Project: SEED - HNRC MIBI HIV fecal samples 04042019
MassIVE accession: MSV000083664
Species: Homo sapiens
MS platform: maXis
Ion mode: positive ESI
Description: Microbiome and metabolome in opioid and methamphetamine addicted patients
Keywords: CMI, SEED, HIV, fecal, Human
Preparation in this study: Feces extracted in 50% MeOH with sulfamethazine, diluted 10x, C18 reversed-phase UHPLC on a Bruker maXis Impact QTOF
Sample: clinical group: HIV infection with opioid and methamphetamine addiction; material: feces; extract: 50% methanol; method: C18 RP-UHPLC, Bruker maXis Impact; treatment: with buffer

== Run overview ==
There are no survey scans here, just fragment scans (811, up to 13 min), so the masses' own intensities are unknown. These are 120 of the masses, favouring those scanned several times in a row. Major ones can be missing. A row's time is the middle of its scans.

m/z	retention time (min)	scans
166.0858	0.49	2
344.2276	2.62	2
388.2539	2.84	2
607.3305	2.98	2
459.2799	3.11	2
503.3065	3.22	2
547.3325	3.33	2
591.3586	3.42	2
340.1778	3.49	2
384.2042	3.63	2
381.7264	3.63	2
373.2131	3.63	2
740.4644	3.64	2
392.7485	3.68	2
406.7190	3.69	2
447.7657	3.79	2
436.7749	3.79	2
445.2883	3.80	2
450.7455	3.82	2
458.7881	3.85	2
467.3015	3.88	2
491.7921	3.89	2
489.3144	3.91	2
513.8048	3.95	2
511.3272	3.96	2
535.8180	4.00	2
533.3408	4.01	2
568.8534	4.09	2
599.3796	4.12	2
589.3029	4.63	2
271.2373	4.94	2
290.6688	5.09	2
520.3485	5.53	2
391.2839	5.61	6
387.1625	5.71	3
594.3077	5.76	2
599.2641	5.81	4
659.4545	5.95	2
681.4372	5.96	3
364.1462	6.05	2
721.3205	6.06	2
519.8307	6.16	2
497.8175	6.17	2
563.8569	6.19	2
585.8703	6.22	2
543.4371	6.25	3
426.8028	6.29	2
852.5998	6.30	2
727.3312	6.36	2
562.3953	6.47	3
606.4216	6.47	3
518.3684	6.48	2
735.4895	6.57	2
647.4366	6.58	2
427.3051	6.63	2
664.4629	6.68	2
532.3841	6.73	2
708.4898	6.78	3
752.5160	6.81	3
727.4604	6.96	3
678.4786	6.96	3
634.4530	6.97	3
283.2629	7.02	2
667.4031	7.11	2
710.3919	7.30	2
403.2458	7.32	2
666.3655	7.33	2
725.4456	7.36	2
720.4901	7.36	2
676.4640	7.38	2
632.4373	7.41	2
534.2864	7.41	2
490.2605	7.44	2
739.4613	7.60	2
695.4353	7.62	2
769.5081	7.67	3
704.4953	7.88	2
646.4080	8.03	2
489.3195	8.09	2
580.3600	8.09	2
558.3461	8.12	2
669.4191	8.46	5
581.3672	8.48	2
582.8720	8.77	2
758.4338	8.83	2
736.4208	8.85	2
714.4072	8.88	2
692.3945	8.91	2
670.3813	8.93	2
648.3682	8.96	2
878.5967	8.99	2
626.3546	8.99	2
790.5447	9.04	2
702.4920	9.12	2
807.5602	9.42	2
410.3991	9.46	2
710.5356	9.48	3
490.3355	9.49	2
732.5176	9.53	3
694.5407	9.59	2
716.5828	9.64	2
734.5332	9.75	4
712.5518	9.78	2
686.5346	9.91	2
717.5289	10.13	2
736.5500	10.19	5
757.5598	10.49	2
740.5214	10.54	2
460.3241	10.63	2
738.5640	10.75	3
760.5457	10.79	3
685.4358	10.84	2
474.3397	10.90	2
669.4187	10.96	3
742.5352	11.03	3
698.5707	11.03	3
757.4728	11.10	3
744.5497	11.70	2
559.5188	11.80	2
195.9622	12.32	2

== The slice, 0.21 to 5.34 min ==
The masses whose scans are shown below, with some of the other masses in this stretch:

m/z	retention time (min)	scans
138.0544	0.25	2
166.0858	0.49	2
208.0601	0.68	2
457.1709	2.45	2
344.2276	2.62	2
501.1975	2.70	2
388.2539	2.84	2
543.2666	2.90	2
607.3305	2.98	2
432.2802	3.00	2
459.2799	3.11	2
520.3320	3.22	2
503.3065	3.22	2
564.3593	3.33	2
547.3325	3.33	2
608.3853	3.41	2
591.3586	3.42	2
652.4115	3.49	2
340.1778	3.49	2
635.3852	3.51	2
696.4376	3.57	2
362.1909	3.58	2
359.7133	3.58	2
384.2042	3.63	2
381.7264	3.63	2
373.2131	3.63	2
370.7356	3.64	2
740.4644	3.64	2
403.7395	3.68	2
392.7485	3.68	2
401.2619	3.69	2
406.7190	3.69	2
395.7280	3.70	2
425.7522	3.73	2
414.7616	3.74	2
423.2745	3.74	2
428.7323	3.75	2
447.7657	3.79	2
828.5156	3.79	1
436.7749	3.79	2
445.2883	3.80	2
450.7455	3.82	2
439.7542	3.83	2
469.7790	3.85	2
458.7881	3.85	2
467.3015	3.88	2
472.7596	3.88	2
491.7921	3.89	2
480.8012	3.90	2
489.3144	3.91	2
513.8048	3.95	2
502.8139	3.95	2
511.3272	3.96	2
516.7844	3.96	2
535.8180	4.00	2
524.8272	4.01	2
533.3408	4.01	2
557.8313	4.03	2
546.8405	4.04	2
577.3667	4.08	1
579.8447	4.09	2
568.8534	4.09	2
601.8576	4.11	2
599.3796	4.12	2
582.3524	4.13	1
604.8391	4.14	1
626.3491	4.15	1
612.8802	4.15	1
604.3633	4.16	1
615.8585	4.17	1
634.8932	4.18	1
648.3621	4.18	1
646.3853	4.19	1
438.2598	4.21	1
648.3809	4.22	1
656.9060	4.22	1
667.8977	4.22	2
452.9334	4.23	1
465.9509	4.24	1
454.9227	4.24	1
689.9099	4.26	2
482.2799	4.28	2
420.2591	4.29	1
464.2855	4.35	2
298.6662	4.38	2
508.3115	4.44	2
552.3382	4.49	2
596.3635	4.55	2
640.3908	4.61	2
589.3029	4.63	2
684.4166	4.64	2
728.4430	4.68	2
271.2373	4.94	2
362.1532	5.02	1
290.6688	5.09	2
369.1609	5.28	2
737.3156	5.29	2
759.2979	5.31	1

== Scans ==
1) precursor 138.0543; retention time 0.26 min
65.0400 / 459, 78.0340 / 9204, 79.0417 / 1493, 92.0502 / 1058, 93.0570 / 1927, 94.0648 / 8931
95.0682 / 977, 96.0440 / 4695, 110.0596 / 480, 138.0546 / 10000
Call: Formula C7H7NO2, ion [M+H]+. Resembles Homarine (C[n+]1ccccc1C(=O)[O-]) but not peak for peak; possibly an isomer.
Peak formulas, by exact mass: m/z 78.0340 C5H4N+ loss of C2H4O2; m/z 79.0417 C5H5N+•; m/z 92.0502 C6H6N+ loss of CH2O2; m/z 93.0570 C6H7N+•; m/z 94.0648 C6H8N+ loss of CO2; m/z 138.0546 C7H8NO2+ (precursor)

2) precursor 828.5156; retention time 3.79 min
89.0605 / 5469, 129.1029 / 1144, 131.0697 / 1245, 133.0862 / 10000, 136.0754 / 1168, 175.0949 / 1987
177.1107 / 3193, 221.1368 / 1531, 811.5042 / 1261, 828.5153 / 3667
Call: [M+NH4]+ of C36H74O19; best candidate, uncertain: OCCOCCOCCOCCOCCOCCOCCOCCOCCOCCOCCOCCOCCOCCOCCOCCOCCOCCO.
Structure candidates for C36H74O19 [M+NH4]+, most likely first: OCCOCCOCCOCCOCCOCCOCCOCCOCCOCCOCCOCCOCCOCCOCCOCCOCCOCCO 66%; not listed 34%
Peak formulas, by exact mass: m/z 89.0605 C4H9O2+; m/z 131.0697 C6H11O3+; m/z 175.0949 C8H15O4+; m/z 177.1107 C8H17O4+; m/z 221.1368 C10H21O5+; m/z 828.5153 C36H78NO19+ (precursor)

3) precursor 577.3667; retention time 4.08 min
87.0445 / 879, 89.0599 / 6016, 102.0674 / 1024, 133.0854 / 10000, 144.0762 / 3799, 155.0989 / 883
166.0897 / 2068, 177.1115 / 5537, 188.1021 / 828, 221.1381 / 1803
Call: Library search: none. Formula: undetermined. Fragments with one fitting formula: 89.0599 C4H9O2+, 87.0445 C4H7O2+. Commonly read as 89.0599 (polyethylene glycol unit), though other structures fit.

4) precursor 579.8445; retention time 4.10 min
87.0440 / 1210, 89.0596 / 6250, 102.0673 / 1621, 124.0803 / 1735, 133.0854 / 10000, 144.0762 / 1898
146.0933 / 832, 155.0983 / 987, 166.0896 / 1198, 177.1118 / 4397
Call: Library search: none. Formula: undetermined. Fragments with one fitting formula: 89.0596 C4H9O2+, 87.0440 C4H7O2+. Commonly read as 89.0596 (polyethylene glycol unit), though other structures fit.

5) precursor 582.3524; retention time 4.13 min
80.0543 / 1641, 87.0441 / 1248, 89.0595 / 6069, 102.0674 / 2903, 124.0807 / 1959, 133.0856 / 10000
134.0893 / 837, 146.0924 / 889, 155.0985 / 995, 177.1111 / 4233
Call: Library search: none. Formula: undetermined. Fragments with one fitting formula: 89.0595 C4H9O2+, 87.0441 C4H7O2+. Commonly read as 89.0595 (polyethylene glycol unit), though other structures fit.

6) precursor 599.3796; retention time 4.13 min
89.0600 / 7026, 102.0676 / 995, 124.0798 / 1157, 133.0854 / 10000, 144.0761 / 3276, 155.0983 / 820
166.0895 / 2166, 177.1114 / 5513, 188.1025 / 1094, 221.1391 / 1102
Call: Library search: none. Formula: undetermined. Fragments with one fitting formula: 89.0600 C4H9O2+. Commonly read as 89.0600 (polyethylene glycol unit), though other structures fit.

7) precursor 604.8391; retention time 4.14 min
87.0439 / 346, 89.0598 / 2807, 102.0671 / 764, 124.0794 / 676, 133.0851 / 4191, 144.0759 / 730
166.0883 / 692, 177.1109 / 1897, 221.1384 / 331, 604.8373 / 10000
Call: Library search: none. Formula: undetermined. Fragments with one fitting formula: 144.0759 C5H10N3O2+, 89.0598 C4H9O2+, 87.0439 C4H7O2+. Commonly read as 89.0598 (polyethylene glycol unit), though other structures fit.

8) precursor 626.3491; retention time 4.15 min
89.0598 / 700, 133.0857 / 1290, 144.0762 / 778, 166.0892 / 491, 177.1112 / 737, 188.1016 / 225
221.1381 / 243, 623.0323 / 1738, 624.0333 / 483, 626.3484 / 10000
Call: Ion formula probably C32H52NO11+. A better scan would help confirm this.

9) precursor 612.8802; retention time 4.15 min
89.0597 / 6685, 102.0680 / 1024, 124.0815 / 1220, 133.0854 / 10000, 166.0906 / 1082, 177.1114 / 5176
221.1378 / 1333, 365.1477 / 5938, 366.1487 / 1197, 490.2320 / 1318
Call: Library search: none. Formula: undetermined. Fragments with one fitting formula: 89.0597 C4H9O2+. Commonly read as 89.0597 (polyethylene glycol unit), though other structures fit.

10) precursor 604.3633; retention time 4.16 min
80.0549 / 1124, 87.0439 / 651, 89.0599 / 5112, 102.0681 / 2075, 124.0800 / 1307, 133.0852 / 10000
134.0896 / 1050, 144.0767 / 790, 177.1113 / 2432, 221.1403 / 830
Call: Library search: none. Formula: undetermined. Fragments with one fitting formula: 89.0599 C4H9O2+, 87.0439 C4H7O2+. Commonly read as 89.0599 (polyethylene glycol unit), though other structures fit.

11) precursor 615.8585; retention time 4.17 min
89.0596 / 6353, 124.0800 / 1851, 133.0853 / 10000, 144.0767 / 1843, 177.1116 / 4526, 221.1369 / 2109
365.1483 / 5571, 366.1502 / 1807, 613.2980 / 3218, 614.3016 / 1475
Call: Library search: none. Formula: undetermined. Fragments with one fitting formula: 89.0596 C4H9O2+. Commonly read as 89.0596 (polyethylene glycol unit), though other structures fit.

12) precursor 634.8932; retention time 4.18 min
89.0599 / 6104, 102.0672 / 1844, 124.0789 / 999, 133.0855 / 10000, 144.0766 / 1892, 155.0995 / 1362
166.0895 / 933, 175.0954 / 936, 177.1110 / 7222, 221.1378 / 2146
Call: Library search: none. Formula: undetermined. Fragments with one fitting formula: 89.0599 C4H9O2+. Commonly read as 89.0599 (polyethylene glycol unit), though other structures fit.

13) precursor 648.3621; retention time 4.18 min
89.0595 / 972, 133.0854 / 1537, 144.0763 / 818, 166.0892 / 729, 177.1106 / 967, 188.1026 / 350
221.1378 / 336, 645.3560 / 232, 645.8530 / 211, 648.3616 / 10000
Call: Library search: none. Formula: undetermined. Fragments with one fitting formula: 89.0595 C4H9O2+. Commonly read as 89.0595 (polyethylene glycol unit), though other structures fit.

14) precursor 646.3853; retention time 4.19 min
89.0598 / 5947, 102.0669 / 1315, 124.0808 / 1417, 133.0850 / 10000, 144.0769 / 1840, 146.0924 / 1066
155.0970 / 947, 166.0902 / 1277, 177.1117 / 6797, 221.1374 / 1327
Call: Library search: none. Formula: undetermined. Fragments with one fitting formula: 89.0598 C4H9O2+. Commonly read as 89.0598 (polyethylene glycol unit), though other structures fit.

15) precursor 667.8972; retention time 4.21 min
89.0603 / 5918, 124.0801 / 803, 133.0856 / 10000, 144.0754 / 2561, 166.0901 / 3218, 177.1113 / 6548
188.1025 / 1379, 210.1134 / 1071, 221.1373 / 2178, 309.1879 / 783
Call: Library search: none. Formula: undetermined. Fragments with one fitting formula: 144.0754 C5H10N3O2+, 89.0603 C4H9O2+. Commonly read as 89.0603 (polyethylene glycol unit), though other structures fit.

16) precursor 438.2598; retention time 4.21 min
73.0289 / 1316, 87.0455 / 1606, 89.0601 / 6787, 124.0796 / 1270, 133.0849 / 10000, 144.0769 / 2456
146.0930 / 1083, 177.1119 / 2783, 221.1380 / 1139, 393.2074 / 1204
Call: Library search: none. Formula candidates: C22H36N3O6+, score 0.15. Fragments with one fitting formula: 89.0601 C4H9O2+, 73.0289 C3H5O2+. Commonly read as 89.0601 (polyethylene glycol unit), though other structures fit.

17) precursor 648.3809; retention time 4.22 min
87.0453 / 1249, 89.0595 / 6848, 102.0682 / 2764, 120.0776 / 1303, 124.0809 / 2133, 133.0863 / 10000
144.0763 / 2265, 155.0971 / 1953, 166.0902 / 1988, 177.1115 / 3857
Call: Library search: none. Formula: undetermined. Fragments with one fitting formula: 89.0595 C4H9O2+. Commonly read as 89.0595 (polyethylene glycol unit), though other structures fit.

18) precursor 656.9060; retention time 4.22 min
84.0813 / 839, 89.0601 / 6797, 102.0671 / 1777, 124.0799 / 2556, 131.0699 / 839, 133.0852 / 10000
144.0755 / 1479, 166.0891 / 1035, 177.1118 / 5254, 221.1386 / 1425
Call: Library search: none. Formula: undetermined. Fragments with one fitting formula: 144.0755 C5H10N3O2+, 89.0601 C4H9O2+, 84.0813 C5H10N+. Commonly read as 89.0601 (polyethylene glycol unit), though other structures fit.

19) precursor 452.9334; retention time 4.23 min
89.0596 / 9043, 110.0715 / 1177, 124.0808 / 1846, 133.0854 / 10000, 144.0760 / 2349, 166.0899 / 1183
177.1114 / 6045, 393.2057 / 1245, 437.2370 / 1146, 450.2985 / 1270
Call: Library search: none. Formula: undetermined. Fragments with one fitting formula: 144.0760 C5H10N3O2+, 89.0596 C4H9O2+. Commonly read as 89.0596 (polyethylene glycol unit), though other structures fit.

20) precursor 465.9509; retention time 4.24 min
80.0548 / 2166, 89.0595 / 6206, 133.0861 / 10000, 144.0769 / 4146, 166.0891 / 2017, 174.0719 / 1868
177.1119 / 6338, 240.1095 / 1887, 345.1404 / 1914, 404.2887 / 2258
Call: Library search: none. Formula: undetermined. Fragments with one fitting formula: 89.0595 C4H9O2+. Commonly read as 89.0595 (polyethylene glycol unit), though other structures fit.

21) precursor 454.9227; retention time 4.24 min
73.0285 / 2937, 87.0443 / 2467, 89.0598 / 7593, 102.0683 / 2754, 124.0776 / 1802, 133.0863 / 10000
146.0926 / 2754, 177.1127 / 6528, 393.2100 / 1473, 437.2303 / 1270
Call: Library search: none. Formula: undetermined. Fragments with one fitting formula: 89.0598 C4H9O2+, 87.0443 C4H7O2+, 73.0285 C3H5O2+. Commonly read as 89.0598 (polyethylene glycol unit), though other structures fit.

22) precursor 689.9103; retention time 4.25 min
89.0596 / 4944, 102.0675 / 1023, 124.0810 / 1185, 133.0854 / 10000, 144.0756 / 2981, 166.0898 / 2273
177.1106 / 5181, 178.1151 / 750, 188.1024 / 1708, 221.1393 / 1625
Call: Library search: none. Formula: undetermined. Fragments with one fitting formula: 144.0756 C5H10N3O2+, 89.0596 C4H9O2+. Commonly read as 89.0596 (polyethylene glycol unit), though other structures fit.

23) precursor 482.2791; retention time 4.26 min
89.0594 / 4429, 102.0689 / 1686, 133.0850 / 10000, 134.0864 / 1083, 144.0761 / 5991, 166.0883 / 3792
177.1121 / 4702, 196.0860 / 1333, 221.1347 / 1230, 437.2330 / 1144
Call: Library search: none. Formula: undetermined. Fragments with one fitting formula: 89.0594 C4H9O2+. Commonly read as 89.0594 (polyethylene glycol unit), though other structures fit.

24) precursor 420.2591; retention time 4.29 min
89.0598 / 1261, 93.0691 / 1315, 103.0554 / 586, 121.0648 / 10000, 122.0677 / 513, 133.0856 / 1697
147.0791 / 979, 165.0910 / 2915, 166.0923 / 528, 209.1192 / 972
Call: [M+NH4]+ of C20H34O8, probably OCCOCCOCCOCCOCCOCCOCCOc1ccccc1.
Structure candidates for C20H34O8 [M+NH4]+, most likely first: OCCOCCOCCOCCOCCOCCOCCOc1ccccc1 77%; not listed 23%
Peak formulas, by exact mass: m/z 89.0598 C4H9O2+ from *CCOCCO; m/z 93.0691 C7H9+; m/z 121.0648 C8H9O+ from *CCOc1ccccc1; m/z 147.0791 C10H11O+; m/z 165.0910 C10H13O2+ from *CCOCCOc1ccccc1

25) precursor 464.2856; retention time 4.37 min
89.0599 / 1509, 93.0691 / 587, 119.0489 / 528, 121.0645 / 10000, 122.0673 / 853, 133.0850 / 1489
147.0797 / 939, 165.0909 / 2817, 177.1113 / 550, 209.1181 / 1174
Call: [M+NH4]+ of C22H38O9; best candidate, uncertain: OCCOCCOCCOCCOCCOCCOCCOCCOc1ccccc1.
Structure candidates for C22H38O9 [M+NH4]+, most likely first: OCCOCCOCCOCCOCCOCCOCCOCCOc1ccccc1 67%; not listed 33%
Peak formulas, by exact mass: m/z 89.0599 C4H9O2+; m/z 93.0691 C7H9+; m/z 119.0489 C8H7O+; m/z 121.0645 C8H9O+; m/z 147.0797 C10H11O+; m/z 165.0909 C10H13O2+; m/z 177.1113 C8H17O4+; m/z 209.1181 C15H15N+•

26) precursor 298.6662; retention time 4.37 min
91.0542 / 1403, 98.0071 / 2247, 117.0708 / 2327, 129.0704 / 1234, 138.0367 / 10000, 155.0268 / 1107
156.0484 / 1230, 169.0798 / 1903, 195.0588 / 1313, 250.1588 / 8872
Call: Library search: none. Formula: undetermined. Fragments with one fitting formula: 91.0542 C7H7+.

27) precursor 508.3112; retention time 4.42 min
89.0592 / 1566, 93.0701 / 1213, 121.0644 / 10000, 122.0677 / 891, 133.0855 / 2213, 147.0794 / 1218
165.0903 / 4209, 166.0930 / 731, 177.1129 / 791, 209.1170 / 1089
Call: [M+NH4]+ of C24H42O10, probably OCCOCCOCCOCCOCCOCCOCCOCCOCCOc1ccccc1. Likely class: Phenol ethers.
Structure candidates for C24H42O10 [M+NH4]+, most likely first: OCCOCCOCCOCCOCCOCCOCCOCCOCCOc1ccccc1 75%; not listed 25%
Peak formulas, by exact mass: m/z 89.0592 C4H9O2+ from *CCOCCO; m/z 93.0701 C7H9+; m/z 121.0644 C8H9O+ from *CCOc1ccccc1; m/z 147.0794 C10H11O+; m/z 165.0903 C10H13O2+ from *CCOCCOc1ccccc1; m/z 209.1170 C12H17O3+ from *CCOCCOCCOc1ccccc1

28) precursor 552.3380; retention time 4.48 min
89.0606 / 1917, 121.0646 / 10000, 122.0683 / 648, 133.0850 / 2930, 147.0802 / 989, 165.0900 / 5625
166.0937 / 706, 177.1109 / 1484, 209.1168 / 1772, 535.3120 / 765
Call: [M+NH4]+ of C26H46O11, probably OCCOCCOCCOCCOCCOCCOCCOCCOCCOCCOc1ccccc1.
Structure candidates for C26H46O11 [M+NH4]+, most likely first: OCCOCCOCCOCCOCCOCCOCCOCCOCCOCCOc1ccccc1 73%; not listed 27%
Peak formulas, by exact mass: m/z 121.0646 C8H9O+ from *CCOc1ccccc1; m/z 147.0802 C10H11O+; m/z 165.0900 C10H13O2+ from *CCOCCOc1ccccc1; m/z 177.1109 C8H17O4+ from *CCOCCOCCOCCO; m/z 209.1168 C12H17O3+ from *CCOCCOCCOc1ccccc1; m/z 535.3120 C26H47O11+ loss of NH3

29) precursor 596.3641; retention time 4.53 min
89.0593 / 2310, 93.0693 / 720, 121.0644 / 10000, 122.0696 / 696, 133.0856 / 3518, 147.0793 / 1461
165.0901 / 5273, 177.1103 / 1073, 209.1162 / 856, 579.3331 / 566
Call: [M+NH4]+ of C28H50O12, probably OCCOCCOCCOCCOCCOCCOCCOCCOCCOCCOCCOc1ccccc1.
Structure candidates for C28H50O12 [M+NH4]+, most likely first: OCCOCCOCCOCCOCCOCCOCCOCCOCCOCCOCCOc1ccccc1 75%; not listed 25%
Peak formulas, by exact mass: m/z 89.0593 C4H9O2+ from *CCOCCO; m/z 93.0693 C7H9+; m/z 121.0644 C8H9O+ from *CCOc1ccccc1; m/z 147.0793 C10H11O+; m/z 165.0901 C10H13O2+ from *CCOCCOc1ccccc1; m/z 209.1162 C12H17O3+ from *CCOCCOCCOc1ccccc1; m/z 579.3331 C28H51O12+ loss of NH3

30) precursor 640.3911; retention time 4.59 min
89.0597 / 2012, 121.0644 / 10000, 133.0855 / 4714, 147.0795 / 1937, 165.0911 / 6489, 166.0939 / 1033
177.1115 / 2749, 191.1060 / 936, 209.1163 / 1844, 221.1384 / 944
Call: [M+NH4]+ of C30H54O13, probably OCCOCCOCCOCCOCCOCCOCCOCCOCCOCCOCCOCCOc1ccccc1.
Structure candidates for C30H54O13 [M+NH4]+, most likely first: OCCOCCOCCOCCOCCOCCOCCOCCOCCOCCOCCOCCOc1ccccc1 73%; not listed 27%
Peak formulas, by exact mass: m/z 89.0597 C4H9O2+ from *CCOCCO; m/z 121.0644 C8H9O+ from *CCOc1ccccc1; m/z 147.0795 C10H11O+; m/z 165.0911 C10H13O2+ from *CCOCCOc1ccccc1; m/z 177.1115 C8H17O4+ from *CCOCCOCCOCCO; m/z 191.1060 C12H15O2+; m/z 209.1163 C12H17O3+ from *CCOCCOCCOc1ccccc1; m/z 221.1384 C10H21O5+ from *CCOCCOCCOCCOCCO

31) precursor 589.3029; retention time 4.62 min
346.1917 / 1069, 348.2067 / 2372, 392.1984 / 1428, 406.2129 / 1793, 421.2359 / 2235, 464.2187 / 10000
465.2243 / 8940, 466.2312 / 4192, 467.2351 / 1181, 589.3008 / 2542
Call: C33H41N4O6+; most likely C33H40N4O6 as [M+H]+. No structure assigned.
Structure candidates for C33H40N4O6 [M+H]+, most likely first: CC=C1C(=CC2=NC(=Cc3[nH]c(CC4NC(=O)C(CC)=C4C)c(C)c3CCC(=O)O)C(CCC(=O)O)=C2C)NC(=O)C1C (in silico) 13%; not listed 87%
Peak formulas, by exact mass: m/z 348.2067 C22H26N3O+; m/z 392.1984 C28H26NO+; m/z 465.2243 C28H33O6+; m/z 466.2312 C26H32N3O5+; m/z 589.3008 C33H41N4O6+ (precursor)

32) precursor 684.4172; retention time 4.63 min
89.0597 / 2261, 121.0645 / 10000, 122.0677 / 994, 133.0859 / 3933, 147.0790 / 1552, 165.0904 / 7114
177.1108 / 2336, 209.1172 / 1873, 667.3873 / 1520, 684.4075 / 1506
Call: [M+NH4]+ of C32H58O14; best candidate, uncertain: OCCOCCOCCOCCOCCOCCOCCOCCOCCOCCOCCOCCOCCOc1ccccc1.
Structure candidates for C32H58O14 [M+NH4]+, most likely first: OCCOCCOCCOCCOCCOCCOCCOCCOCCOCCOCCOCCOCCOc1ccccc1 67%; not listed 33%
Peak formulas, by exact mass: m/z 89.0597 C4H9O2+; m/z 121.0645 C8H9O+; m/z 147.0790 C10H11O+; m/z 165.0904 C10H13O2+; m/z 177.1108 C8H17O4+; m/z 209.1172 C12H17O3+; m/z 667.3873 C32H59O14+ loss of NH3; m/z 684.4075 C32H62NO14+ (precursor)

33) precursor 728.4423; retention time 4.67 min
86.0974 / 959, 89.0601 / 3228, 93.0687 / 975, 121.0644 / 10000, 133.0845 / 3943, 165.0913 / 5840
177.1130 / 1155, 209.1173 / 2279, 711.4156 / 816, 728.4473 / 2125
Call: [M+NH4]+ of C34H62O15; best candidate, uncertain: OCCOCCOCCOCCOCCOCCOCCOCCOCCOCCOCCOCCOCCOCCOc1ccccc1.
Structure candidates for C34H62O15 [M+NH4]+, most likely first: OCCOCCOCCOCCOCCOCCOCCOCCOCCOCCOCCOCCOCCOCCOc1ccccc1 61%; not listed 39%
Peak formulas, by exact mass: m/z 89.0601 C4H9O2+; m/z 93.0687 C7H9+; m/z 121.0644 C8H9O+; m/z 165.0913 C10H13O2+; m/z 209.1173 C12H17O3+; m/z 711.4156 C34H63O15+ loss of NH3; m/z 728.4473 C34H66NO15+ (precursor)

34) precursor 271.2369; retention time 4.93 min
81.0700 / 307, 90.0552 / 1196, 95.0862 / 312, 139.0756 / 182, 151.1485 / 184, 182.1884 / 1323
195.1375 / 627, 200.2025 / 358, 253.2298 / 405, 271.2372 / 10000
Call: Ion formula probably C15H31N2O2+. A better scan would help confirm this.

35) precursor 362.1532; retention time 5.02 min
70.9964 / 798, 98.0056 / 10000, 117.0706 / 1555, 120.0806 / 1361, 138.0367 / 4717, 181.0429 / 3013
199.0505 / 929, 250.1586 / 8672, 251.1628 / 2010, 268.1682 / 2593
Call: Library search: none. Formula: undetermined. Fragments with one fitting formula: 120.0806 C8H10N+, 117.0706 C9H9+.

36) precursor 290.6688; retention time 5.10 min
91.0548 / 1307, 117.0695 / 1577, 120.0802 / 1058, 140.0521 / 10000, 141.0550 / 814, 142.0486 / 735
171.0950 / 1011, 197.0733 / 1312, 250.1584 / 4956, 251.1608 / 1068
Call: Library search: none. Formula: undetermined.

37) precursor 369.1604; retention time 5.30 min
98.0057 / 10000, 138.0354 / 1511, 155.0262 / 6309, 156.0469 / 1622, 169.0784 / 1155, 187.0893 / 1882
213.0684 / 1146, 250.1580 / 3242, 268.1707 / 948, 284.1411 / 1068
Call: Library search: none. Formula: undetermined.

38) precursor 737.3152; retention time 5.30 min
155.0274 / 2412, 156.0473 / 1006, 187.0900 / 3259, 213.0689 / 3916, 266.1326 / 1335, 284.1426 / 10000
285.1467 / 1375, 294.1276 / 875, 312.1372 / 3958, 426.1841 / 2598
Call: [M+H]+ of C37H48N6O6S2; best candidate, uncertain: Hydroxy Ritonavir, CC(C)C(NC(=O)N(C)Cc1csc(C(C)(C)O)n1)C(=O)NC(Cc1ccccc1)CC(O)C(Cc1ccccc1)NC(=O)OCc1cncs1.
Structure candidates for C37H48N6O6S2 [M+H]+, most likely first: Hydroxy Ritonavir, CC(C)C(NC(=O)N(C)Cc1csc(C(C)(C)O)n1)C(=O)NC(Cc1ccccc1)CC(O)C(Cc1ccccc1)NC(=O)OCc1cncs1 67%; not listed 33%
Peak formulas, by exact mass: m/z 155.0274 C6H7N2OS+; m/z 156.0473 C7H10NOS+; m/z 187.0900 C8H15N2OS+

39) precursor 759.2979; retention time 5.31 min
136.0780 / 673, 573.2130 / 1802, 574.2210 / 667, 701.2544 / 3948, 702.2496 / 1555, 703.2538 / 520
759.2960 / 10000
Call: Appears at about the same time as scan 38, and the two masses fit one molecule, C37H48N6O6S2, as [M+H]+ there and [M+Na]+ here. So this ion is probably C37H48N6NaO6S2+.
Peak formulas, by exact mass: m/z 136.0780 C5H14NOS+; m/z 702.2496 C35H43N4NaO6S2+•; m/z 759.2960 C37H48N6NaO6S2+ (precursor)

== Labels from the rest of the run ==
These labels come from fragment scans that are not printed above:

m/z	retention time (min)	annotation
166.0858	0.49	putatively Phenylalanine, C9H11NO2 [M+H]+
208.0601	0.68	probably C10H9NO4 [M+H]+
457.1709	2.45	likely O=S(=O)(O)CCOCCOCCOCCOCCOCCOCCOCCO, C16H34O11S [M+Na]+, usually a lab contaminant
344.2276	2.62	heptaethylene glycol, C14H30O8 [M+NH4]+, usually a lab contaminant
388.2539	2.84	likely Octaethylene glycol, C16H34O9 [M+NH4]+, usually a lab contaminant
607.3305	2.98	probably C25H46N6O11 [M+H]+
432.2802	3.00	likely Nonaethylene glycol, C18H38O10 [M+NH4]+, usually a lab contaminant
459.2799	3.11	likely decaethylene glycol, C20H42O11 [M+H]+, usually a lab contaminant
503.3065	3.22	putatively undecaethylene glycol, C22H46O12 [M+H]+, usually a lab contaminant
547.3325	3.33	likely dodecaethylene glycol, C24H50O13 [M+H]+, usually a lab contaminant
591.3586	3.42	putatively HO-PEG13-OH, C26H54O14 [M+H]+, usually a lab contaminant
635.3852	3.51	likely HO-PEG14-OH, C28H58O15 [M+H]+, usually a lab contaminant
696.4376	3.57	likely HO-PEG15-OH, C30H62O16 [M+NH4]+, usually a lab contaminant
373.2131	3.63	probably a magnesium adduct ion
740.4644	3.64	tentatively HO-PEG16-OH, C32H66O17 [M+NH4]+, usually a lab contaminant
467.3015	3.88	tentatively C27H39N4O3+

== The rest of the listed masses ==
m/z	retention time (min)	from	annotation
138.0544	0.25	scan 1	tentatively Homarine or an isomer, C7H7NO2 [M+H]+
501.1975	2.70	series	likely a PEG-type polymer or detergent, one of a series with steps of C2H4O
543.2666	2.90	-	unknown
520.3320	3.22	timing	probably [M+NH4]+ of the molecule that gives 503.3065 (putatively undecaethylene glycol), usually a lab contaminant
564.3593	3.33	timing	probably [M+NH4]+ of the molecule that gives 547.3325 (likely dodecaethylene glycol), usually a lab contaminant
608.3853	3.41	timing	probably [M+NH4]+ of the molecule that gives 591.3586 (putatively HO-PEG13-OH), usually a lab contaminant
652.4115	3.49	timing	probably [M+NH4]+ of the molecule that gives 635.3852 (likely HO-PEG14-OH), usually a lab contaminant
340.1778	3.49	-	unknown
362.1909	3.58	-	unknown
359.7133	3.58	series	likely a PEG-type polymer or detergent, one of a series with steps of C2H4O
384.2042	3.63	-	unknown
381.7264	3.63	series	likely a PEG-type polymer or detergent, one of a series with steps of C2H4O
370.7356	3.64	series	likely a PEG-type polymer or detergent, one of a series with steps of C2H4O
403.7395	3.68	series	likely a PEG-type polymer or detergent, one of a series with steps of C2H4O
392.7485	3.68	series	likely a PEG-type polymer or detergent, one of a series with steps of C2H4O
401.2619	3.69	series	likely a PEG-type polymer or detergent, one of a series with steps of C2H4O
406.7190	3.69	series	likely a PEG-type polymer or detergent, one of a series with steps of C2H4O
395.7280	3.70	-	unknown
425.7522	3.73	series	likely a PEG-type polymer or detergent, one of a series with steps of C2H4O
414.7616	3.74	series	likely a PEG-type polymer or detergent, one of a series with steps of C2H4O
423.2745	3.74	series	likely a PEG-type polymer or detergent, one of a series with steps of C2H4O
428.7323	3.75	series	likely a PEG-type polymer or detergent, one of a series with steps of C2H4O
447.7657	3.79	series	likely a PEG-type polymer or detergent, one of a series with steps of C2H4O
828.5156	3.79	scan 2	tentatively OCCOCCOCCOCCOCCOCCOCCOCCOCCOCCOCCOCCOCCOCCOCCOCCOCCOCCO, C36H74O19 [M+NH4]+, usually a lab contaminant
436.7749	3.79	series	likely a PEG-type polymer or detergent, one of a series with steps of C2H4O
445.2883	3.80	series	likely a PEG-type polymer or detergent, one of a series with steps of C2H4O
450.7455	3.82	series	likely a PEG-type polymer or detergent, one of a series with steps of C2H4O
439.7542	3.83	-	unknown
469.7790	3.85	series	likely a PEG-type polymer or detergent, one of a series with steps of C2H4O
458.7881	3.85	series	likely a PEG-type polymer or detergent, one of a series with steps of C2H4O
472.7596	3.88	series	likely a PEG-type polymer or detergent, one of a series with steps of C2H4O
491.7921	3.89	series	likely a PEG-type polymer or detergent, one of a series with steps of C2H4O
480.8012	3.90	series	likely a PEG-type polymer or detergent, one of a series with steps of C2H4O
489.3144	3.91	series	likely a PEG-type polymer or detergent, one of a series with steps of C2H4O
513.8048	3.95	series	likely a PEG-type polymer or detergent, one of a series with steps of C2H4O
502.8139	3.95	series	likely a PEG-type polymer or detergent, one of a series with steps of C2H4O
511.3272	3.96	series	likely a PEG-type polymer or detergent, one of a series with steps of C2H4O
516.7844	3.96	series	likely a PEG-type polymer or detergent, one of a series with steps of C2H4O
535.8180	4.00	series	likely a PEG-type polymer or detergent, one of a series with steps of C2H4O
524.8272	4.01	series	likely a PEG-type polymer or detergent, one of a series with steps of C2H4O
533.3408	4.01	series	likely a PEG-type polymer or detergent, one of a series with steps of C2H4O
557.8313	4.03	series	likely a PEG-type polymer or detergent, one of a series with steps of C2H4O
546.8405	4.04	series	likely a PEG-type polymer or detergent, one of a series with steps of C2H4O
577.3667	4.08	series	likely a PEG-type polymer or detergent, one of a series with steps of C2H4O
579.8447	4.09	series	likely a PEG-type polymer or detergent, one of a series with steps of C2H4O
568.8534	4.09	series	likely a PEG-type polymer or detergent, one of a series with steps of C2H4O
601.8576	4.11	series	likely a PEG-type polymer or detergent, one of a series with steps of C2H4O
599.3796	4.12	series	likely a PEG-type polymer or detergent, one of a series with steps of C2H4O
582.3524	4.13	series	likely a PEG-type polymer or detergent, one of a series with steps of C2H4O
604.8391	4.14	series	likely a PEG-type polymer or detergent, one of a series with steps of C2H4O
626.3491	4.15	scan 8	tentatively C32H52NO11+
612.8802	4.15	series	likely a PEG-type polymer or detergent, one of a series with steps of C2H4O
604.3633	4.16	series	likely a PEG-type polymer or detergent, one of a series with steps of C2H4O
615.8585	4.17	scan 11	unknown
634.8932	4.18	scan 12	unknown
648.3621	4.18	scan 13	unknown
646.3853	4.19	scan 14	unknown
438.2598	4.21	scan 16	unknown
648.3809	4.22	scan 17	unknown
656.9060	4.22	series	likely a PEG-type polymer or detergent, one of a series with steps of C2H4O
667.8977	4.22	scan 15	unknown
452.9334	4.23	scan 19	unknown
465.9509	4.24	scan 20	unknown
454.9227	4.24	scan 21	unknown
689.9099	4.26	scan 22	unknown
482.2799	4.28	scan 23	unknown
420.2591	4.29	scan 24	likely OCCOCCOCCOCCOCCOCCOCCOc1ccccc1, C20H34O8 [M+NH4]+, usually a lab contaminant
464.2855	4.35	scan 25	tentatively OCCOCCOCCOCCOCCOCCOCCOCCOc1ccccc1, C22H38O9 [M+NH4]+, usually a lab contaminant
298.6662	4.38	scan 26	unknown
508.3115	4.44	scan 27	likely OCCOCCOCCOCCOCCOCCOCCOCCOCCOc1ccccc1, C24H42O10 [M+NH4]+, usually a lab contaminant
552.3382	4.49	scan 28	likely OCCOCCOCCOCCOCCOCCOCCOCCOCCOCCOc1ccccc1, C26H46O11 [M+NH4]+, usually a lab contaminant
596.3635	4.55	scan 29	likely OCCOCCOCCOCCOCCOCCOCCOCCOCCOCCOCCOc1ccccc1, C28H50O12 [M+NH4]+, usually a lab contaminant
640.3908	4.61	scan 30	likely OCCOCCOCCOCCOCCOCCOCCOCCOCCOCCOCCOCCOc1ccccc1, C30H54O13 [M+NH4]+, usually a lab contaminant
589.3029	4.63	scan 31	probably C33H40N4O6 [M+H]+
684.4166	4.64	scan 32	tentatively OCCOCCOCCOCCOCCOCCOCCOCCOCCOCCOCCOCCOCCOc1ccccc1, C32H58O14 [M+NH4]+, usually a lab contaminant
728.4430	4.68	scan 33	tentatively OCCOCCOCCOCCOCCOCCOCCOCCOCCOCCOCCOCCOCCOCCOc1ccccc1, C34H62O15 [M+NH4]+, usually a lab contaminant
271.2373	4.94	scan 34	tentatively C15H31N2O2+
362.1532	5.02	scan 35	unknown
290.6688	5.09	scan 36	unknown
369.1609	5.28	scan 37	unknown
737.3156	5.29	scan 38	tentatively Hydroxy Ritonavir, C37H48N6O6S2 [M+H]+
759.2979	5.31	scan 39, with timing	probably [M+Na]+ of the molecule that gives 737.3156 (tentatively Hydroxy Ritonavir)

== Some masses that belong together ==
- At 3.22 min, 2 masses probably come from one molecule, putatively undecaethylene glycol (C22H46O12), usually a lab contaminant: 503.3065 [M+H]+ and 520.3320 [M+NH4]+.
- At 3.33 min, 2 masses probably come from one molecule, likely dodecaethylene glycol (C24H50O13), usually a lab contaminant: 547.3325 [M+H]+ and 564.3593 [M+NH4]+.
- At 3.42 min, 2 masses probably come from one molecule, putatively HO-PEG13-OH (C26H54O14), usually a lab contaminant: 591.3586 [M+H]+ and 608.3853 [M+NH4]+.
- At 3.51 min, 2 masses probably come from one molecule, likely HO-PEG14-OH (C28H58O15), usually a lab contaminant: 635.3852 [M+H]+ and 652.4115 [M+NH4]+.
- At 5.29 min, 2 masses probably come from one molecule, tentatively Hydroxy Ritonavir (C37H48N6O6S2): 737.3156 [M+H]+ and 759.2979 [M+Na]+.